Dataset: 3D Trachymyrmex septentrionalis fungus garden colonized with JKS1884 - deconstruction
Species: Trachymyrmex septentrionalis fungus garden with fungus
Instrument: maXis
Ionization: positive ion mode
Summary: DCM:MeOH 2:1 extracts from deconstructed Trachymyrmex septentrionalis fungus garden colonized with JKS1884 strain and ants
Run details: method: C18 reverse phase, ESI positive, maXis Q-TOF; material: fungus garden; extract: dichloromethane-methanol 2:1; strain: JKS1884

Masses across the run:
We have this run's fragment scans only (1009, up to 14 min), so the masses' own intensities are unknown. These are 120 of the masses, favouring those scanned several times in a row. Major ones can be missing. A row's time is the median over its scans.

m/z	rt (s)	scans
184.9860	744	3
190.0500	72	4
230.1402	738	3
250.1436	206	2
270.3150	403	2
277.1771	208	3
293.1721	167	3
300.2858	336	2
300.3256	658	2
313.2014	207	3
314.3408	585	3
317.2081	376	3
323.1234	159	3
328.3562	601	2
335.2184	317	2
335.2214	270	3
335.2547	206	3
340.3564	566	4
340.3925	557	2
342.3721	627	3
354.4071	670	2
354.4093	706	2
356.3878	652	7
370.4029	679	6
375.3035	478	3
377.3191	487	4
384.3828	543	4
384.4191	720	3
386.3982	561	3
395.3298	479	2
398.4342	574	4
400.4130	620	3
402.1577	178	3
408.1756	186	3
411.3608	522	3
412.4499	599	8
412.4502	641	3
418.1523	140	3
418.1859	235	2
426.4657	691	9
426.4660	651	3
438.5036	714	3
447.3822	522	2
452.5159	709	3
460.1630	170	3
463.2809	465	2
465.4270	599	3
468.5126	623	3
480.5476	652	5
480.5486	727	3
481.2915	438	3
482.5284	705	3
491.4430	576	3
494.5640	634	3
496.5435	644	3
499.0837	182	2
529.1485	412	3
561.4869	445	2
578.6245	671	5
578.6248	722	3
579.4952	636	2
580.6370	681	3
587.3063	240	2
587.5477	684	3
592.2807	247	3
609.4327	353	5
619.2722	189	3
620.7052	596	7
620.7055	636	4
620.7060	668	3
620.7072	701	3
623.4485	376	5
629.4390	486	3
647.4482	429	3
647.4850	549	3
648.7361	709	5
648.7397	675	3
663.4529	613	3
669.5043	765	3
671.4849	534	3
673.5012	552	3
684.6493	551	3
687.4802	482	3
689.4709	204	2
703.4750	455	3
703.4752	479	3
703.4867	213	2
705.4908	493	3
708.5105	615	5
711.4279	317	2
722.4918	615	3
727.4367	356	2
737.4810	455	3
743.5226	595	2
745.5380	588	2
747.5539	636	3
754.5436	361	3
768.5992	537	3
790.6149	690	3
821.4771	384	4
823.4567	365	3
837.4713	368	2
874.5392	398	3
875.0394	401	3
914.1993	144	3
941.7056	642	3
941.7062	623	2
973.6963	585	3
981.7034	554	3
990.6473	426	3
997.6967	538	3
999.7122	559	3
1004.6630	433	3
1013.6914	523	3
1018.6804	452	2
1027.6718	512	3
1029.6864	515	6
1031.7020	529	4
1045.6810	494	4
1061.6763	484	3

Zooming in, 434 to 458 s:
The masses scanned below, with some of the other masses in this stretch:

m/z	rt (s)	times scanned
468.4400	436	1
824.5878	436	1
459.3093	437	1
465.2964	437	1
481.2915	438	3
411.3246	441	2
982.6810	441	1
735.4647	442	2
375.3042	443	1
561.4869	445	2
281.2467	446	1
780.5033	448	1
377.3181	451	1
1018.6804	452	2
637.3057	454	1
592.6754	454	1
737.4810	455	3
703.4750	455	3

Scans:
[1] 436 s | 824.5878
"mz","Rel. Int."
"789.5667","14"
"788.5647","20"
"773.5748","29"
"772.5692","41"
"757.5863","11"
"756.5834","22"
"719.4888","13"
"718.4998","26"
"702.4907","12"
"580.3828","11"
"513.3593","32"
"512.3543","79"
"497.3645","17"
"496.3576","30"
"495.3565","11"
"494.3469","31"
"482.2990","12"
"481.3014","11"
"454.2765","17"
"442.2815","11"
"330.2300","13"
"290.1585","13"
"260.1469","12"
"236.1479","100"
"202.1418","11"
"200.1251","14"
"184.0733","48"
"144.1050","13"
Formula: undetermined. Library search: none.

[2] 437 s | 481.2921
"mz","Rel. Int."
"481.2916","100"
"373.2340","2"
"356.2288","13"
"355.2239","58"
Ion C28H42NaO5+, likely [M+Na]+ of C28H42O5; structure open. (p = 0.79).
Peaks:
  355.2239 C21H32NaO3+
  481.2916 precursor

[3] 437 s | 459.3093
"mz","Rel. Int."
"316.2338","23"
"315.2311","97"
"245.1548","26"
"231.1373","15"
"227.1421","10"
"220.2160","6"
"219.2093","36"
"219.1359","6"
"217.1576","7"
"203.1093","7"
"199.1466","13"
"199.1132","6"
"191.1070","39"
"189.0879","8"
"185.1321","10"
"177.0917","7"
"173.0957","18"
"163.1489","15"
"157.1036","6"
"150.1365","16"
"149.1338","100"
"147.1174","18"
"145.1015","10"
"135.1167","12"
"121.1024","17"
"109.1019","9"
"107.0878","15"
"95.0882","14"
Appears at about the same time as scan 2, and together they fit one molecule, C28H42O5, as [M+Na]+ there and [M+H]+ here. That would make the ion C28H43O5+.
Peaks:
  109.1019 C8H13+
  135.1167 C10H15+
  145.1015 C11H13+
  147.1174 C11H15+
  163.1489 C12H19+
  173.0957 C12H13O+
  177.0917 C11H13O2+
  185.1321 C14H17+
  191.1070 C12H15O2+
  199.1132 C14H15O+
  231.1373 C15H19O2+
  245.1548 C16H21O2+
  315.2311 C21H31O2+
Candidates for C28H42O5 [M+H]+, with the chance of each:
  Chaxine B, CC(C)C(C)C=CC(C)C1CCC2C(=CC(=O)OC3(C)CCC(O)CC3=O)C(=O)CCC21C, p=0.19
  other, p=0.81

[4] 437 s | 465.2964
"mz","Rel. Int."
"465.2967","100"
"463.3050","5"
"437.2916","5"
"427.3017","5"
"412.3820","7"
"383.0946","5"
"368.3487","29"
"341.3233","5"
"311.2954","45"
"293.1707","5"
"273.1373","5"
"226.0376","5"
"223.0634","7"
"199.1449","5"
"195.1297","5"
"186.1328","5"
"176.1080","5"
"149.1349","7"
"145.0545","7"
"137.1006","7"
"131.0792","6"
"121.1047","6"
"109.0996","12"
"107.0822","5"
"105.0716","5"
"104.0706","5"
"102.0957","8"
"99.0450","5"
Ion formula probably C28H42NaO4+.

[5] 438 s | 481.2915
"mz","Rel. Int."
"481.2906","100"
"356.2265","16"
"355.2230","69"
Ion C28H42NaO5+, likely [M+Na]+ of C28H42O5; structure open. (p = 0.84). Class: Prenol lipids.
Peaks:
  355.2230 C21H32NaO3+
  481.2906 precursor

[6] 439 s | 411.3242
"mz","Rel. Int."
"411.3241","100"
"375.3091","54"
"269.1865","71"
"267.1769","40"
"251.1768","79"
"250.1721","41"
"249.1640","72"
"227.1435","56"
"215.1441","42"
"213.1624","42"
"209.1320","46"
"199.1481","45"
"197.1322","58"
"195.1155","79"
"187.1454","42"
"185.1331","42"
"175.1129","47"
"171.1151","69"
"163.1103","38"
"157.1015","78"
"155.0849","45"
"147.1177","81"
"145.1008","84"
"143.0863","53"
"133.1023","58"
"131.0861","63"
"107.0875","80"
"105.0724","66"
Ion formula probably C28H43O2+. (p = 0.68). Class: Steroids and steroid derivatives.
Peaks:
  131.0861 C10H11+
  133.1023 C10H13+
  143.0863 C11H11+
  145.1008 C11H13+
  147.1177 C11H15+
  155.0849 C12H11+
  157.1015 C12H13+
  175.1129 C12H15O+
  185.1331 C14H17+
  197.1322 C15H17+
  199.1481 C15H19+
  209.1320 C16H17+
  215.1441 C15H19O+
  227.1435 C16H19O+
  250.1721 C19H22+•
  411.3241 precursor

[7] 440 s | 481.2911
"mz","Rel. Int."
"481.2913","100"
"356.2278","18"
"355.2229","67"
Ion formula probably C28H42NaO5+. This scan alone may not settle the call.

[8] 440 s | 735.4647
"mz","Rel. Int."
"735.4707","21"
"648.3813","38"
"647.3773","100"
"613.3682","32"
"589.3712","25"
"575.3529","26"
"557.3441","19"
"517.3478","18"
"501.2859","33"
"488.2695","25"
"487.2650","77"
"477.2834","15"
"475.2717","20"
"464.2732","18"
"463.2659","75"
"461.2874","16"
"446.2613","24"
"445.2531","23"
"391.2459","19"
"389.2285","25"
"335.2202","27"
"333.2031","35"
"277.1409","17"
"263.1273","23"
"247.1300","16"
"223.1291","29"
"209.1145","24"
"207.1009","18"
Ion formula probably C39H68NaO11+. (p = 0.51).
Peaks:
  207.1009 C12H15O3+
  209.1145 C10H18NaO3+
  247.1300 C13H20NaO3+
  277.1409 C14H22NaO4+
  333.2031 C18H30NaO4+
  335.2202 C18H32NaO4+
  391.2459 C21H36NaO5+
  461.2874 C25H42NaO6+
  463.2659 C24H40NaO7+
  464.2732 C24H41NaO7+•
  487.2650 C26H40NaO7+
  501.2859 C27H42NaO7+
  557.3441 C31H50NaO7+
  589.3712 C32H54NaO8+
  647.3773 C34H56NaO10+ (loss of C5H12O)
  735.4707 precursor

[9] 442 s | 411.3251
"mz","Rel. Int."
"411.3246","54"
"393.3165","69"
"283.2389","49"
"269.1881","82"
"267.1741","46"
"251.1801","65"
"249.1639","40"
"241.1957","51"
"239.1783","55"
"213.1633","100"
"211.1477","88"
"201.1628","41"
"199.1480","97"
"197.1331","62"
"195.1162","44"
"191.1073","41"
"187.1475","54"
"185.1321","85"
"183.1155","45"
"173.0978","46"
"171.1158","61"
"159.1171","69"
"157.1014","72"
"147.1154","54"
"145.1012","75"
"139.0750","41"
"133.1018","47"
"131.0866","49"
Composition C28H43O2+; not identified further. (p = 0.99).
Peaks:
  131.0866 C10H11+
  133.1018 C10H13+
  139.0750 C8H11O2+
  145.1012 C11H13+
  157.1014 C12H13+
  159.1171 C12H15+
  185.1321 C14H17+
  187.1475 C14H19+
  191.1073 C12H15O2+
  195.1162 C15H15+
  197.1331 C15H17+
  199.1480 C15H19+
  211.1477 C16H19+
  213.1633 C16H21+
  241.1957 C18H25+
  251.1801 C19H23+
  267.1741 C19H23O+
  393.3165 C28H41O+ (loss of H2O)
  411.3246 precursor

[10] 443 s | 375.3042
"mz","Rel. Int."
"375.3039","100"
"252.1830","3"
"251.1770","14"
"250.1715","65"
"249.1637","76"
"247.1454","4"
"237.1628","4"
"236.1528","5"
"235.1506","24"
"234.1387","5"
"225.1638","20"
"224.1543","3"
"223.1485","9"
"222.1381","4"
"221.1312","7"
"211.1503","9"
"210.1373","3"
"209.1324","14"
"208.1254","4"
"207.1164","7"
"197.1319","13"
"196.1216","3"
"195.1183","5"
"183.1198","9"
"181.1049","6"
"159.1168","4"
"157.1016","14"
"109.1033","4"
Ion formula probably C28H39+. Possibly formed in the source. (p = 0.79).
Peaks:
  157.1016 C12H13+
  159.1168 C12H15+
  195.1183 C15H15+
  197.1319 C15H17+
  207.1164 C16H15+
  209.1324 C16H17+
  223.1485 C17H19+
  225.1638 C17H21+
  249.1637 C19H21+
  250.1715 C19H22+•
  375.3039 precursor

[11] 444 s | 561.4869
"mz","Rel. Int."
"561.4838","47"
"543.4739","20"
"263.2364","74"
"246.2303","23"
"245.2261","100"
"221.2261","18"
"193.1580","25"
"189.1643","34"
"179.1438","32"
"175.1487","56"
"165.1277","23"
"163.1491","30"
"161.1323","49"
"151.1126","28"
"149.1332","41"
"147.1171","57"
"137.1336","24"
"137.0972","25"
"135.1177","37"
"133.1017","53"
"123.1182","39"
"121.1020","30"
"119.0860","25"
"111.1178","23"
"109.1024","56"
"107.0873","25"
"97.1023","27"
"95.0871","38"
Composition C36H65O4+; not identified further. (p = 1.00). Class: Fatty Acyls.
Peaks:
  97.1023 C7H13+
  109.1024 C8H13+
  111.1178 C8H15+
  119.0860 C9H11+
  121.1020 C9H13+
  133.1017 C10H13+
  135.1177 C10H15+
  137.0972 C9H13O+
  137.1336 C10H17+
  147.1171 C11H15+
  149.1332 C11H17+
  151.1126 C10H15O+
  161.1323 C12H17+
  163.1491 C12H19+
  165.1277 C11H17O+
  175.1487 C13H19+
  179.1438 C12H19O+
  189.1643 C14H21+
  193.1580 C13H21O+
  221.2261 C16H29+
  245.2261 C18H29+
  263.2364 C18H31O+
  561.4838 precursor

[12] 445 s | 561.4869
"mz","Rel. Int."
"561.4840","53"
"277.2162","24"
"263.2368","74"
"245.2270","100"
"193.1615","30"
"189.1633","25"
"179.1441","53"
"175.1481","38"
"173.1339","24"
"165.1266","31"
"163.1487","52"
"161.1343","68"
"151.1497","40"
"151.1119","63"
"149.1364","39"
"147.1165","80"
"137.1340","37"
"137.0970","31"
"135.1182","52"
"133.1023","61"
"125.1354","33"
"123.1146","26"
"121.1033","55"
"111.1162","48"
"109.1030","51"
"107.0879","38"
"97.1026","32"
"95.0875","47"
Ranked ion formulas (unconfirmed): C36H65O4+, score 0.59. Top candidate: [M+H]+ of C36H64O4. Assuming C36H65O4+: fragment formulas: 277.2162 C18H29O2+, 263.2368 C18H31O+, 245.2270 C18H29+, 189.1633 C14H21+, 179.1441 C12H19O+, 175.1481 C13H19+, 163.1487 C12H19+, 151.1119 C10H15O+, 147.1165 C11H15+, 137.0970 C9H13O+, 133.1023 C10H13+, 111.1162 C8H15+. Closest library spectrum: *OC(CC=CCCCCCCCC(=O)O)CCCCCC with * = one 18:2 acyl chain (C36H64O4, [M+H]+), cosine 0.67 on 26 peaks; too weak to name it.

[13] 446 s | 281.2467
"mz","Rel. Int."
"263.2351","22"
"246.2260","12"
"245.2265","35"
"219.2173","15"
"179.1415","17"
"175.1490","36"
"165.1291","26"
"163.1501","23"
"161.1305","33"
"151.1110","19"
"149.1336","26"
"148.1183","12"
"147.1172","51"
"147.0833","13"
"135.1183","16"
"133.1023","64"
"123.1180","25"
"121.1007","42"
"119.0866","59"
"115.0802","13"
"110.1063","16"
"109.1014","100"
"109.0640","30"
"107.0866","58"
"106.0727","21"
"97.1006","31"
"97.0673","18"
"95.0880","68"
Ion C18H33O2+, likely [M+H]+ of C18H32O2; structure open. (p = 0.78).
Peaks:
  97.1006 C7H13+
  107.0866 C8H11+
  109.1014 C8H13+
  119.0866 C9H11+
  121.1007 C9H13+
  123.1180 C9H15+
  133.1023 C10H13+
  147.1172 C11H15+
  149.1336 C11H17+
  245.2265 C18H29+ (loss of 2 H2O)

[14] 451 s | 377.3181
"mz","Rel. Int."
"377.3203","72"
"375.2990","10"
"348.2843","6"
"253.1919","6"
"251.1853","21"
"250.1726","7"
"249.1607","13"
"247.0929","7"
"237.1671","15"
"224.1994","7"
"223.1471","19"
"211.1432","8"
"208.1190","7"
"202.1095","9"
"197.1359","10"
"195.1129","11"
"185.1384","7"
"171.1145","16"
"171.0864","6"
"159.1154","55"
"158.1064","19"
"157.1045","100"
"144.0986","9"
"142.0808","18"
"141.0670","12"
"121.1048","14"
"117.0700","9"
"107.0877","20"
Ion formula probably C28H41+. This scan alone may not settle the call. Some main peaks are unassigned, so the spectrum may be mixed.

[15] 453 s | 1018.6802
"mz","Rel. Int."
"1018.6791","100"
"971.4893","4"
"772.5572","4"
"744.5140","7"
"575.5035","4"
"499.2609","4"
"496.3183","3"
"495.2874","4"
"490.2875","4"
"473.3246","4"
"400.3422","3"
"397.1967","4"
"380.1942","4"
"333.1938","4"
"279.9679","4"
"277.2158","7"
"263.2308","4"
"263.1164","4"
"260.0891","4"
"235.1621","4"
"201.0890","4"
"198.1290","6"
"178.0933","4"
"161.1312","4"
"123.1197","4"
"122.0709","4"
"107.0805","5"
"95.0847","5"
[M+H-H2O]+ of C53H93N7O13; probably Surfactin C, CC(C)CCCCCCCCCC1CC(O)=NC(CCC(=O)O)C(O)=NC(CC(C)C)C(O)=NC(CC(C)C)C(O)=NC(C(C)C)C(O)=NC(CC(=O)O)C(O)=NC(CC(C)C)C(O)=NC(CC(C)C)C(=O)O1 or a near isomer. This scan alone may not settle the call. (p = 0.83).
Peaks:
  95.0847 C7H11+
  122.0709 C6H8N3+
  198.1290 C14H16N+
  201.0890 C9H9N6+
  277.2158 C18H29O2+
  333.1938 C17H25N4O3+
  1018.6791 precursor
Candidates for C53H93N7O13 [M+H-H2O]+, with the chance of each:
  Surfactin C, CC(C)CCCCCCCCCC1CC(O)=NC(CCC(=O)O)C(O)=NC(CC(C)C)C(O)=NC(CC(C)C)C(O)=NC(C(C)C)C(O)=NC(CC(=O)O)C(O)=NC(CC(C)C)C(O)=NC(CC(C)C)C(=O)O1, p=0.20
  other, p=0.80

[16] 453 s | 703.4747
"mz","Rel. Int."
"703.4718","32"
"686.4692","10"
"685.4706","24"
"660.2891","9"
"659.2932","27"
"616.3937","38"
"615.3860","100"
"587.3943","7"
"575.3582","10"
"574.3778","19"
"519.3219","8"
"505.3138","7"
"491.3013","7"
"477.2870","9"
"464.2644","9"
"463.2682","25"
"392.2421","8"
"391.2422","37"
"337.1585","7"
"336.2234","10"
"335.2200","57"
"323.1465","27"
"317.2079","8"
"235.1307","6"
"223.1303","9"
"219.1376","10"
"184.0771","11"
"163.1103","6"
Ion formula probably C39H68NaO9+. (p = 0.51).
Peaks:
  163.1103 C9H16NaO+
  219.1376 C14H19O2+
  223.1303 C11H20NaO3+
  235.1307 C12H20NaO3+
  317.2079 C18H30NaO3+
  323.1465 C15H24NaO6+
  335.2200 C18H32NaO4+
  477.2870 C27H41O7+
  505.3138 C27H46NaO7+
  575.3582 C31H52NaO8+
  587.3943 C33H56NaO7+
  615.3860 C34H56NaO8+ (loss of C5H12O)
  616.3937 C34H57NaO8+•

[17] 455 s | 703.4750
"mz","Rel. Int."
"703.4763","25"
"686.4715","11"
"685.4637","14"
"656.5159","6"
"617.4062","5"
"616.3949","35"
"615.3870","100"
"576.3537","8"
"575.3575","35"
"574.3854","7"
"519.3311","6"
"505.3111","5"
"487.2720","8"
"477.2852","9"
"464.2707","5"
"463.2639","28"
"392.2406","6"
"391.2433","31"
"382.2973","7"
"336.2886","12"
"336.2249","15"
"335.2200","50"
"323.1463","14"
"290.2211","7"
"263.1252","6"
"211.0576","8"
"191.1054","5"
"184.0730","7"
Ion formula probably C39H68NaO9+. (p = 0.51).
Peaks:
  191.1054 C10H16NaO2+
  211.0576 C8H12NaO5+
  263.1252 C13H20NaO4+
  323.1463 C15H24NaO6+
  335.2200 C18H32NaO4+
  575.3575 C31H52NaO8+
  615.3870 C34H56NaO8+ (loss of C5H12O)
  616.3949 C34H57NaO8+•
  685.4637 C39H66NaO8+ (loss of H2O)
  686.4715 C39H67NaO8+•
  703.4763 precursor

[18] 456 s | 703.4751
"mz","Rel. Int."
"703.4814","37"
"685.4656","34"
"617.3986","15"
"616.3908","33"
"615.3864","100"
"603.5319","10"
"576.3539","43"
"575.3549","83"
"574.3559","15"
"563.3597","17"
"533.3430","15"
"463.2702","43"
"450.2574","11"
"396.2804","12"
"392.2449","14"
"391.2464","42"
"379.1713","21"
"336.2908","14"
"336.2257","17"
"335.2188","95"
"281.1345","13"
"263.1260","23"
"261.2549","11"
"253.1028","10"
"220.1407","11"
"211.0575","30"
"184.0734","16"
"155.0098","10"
Ion formula probably C39H68NaO9+. (p = 0.51).
Peaks:
  211.0575 C8H12NaO5+
  253.1028 C20H13+
  263.1260 C13H20NaO4+
  281.1345 C22H17+
  335.2188 C18H32NaO4+
  450.2574 C23H39NaO7+•
  463.2702 C26H39O7+
  533.3430 C29H50NaO7+
  563.3597 C32H51O8+
  575.3549 C31H52NaO8+
  615.3864 C34H56NaO8+ (loss of C5H12O)
  685.4656 C39H66NaO8+ (loss of H2O)
  703.4814 precursor

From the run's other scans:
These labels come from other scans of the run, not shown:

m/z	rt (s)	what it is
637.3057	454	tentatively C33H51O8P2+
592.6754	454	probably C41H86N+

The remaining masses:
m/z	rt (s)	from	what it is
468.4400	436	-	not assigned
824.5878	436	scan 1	not assigned
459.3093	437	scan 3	probably C28H42O5 [M+H]+
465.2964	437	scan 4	tentatively C28H42NaO4+
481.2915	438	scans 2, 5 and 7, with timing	probably [M+Na]+ of the molecule that gives 459.3093 (C28H42O5)
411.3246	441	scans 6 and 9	tentatively C28H43O2+
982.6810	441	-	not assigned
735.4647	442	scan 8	tentatively C39H68NaO11+
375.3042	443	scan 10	tentatively C28H39+
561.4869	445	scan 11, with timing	probably [2M+H]+ of the molecule that gives 281.2467 (C18H32O2)
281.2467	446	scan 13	probably C18H32O2 [M+H]+
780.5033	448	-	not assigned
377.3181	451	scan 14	tentatively C28H41+ (the spectrum may be mixed)
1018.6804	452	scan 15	likely Surfactin C or an isomer, C53H93N7O13 [M+H-H2O]+
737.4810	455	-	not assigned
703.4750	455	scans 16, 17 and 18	tentatively C39H68NaO9+

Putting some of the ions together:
- At 437 s, 2 masses probably come from one molecule, C28H42O5: 459.3093 [M+H]+ and 481.2915 [M+Na]+.
- At 446 s, 2 masses probably come from one molecule, C18H32O2: 281.2467 [M+H]+ and 561.4869 [2M+H]+.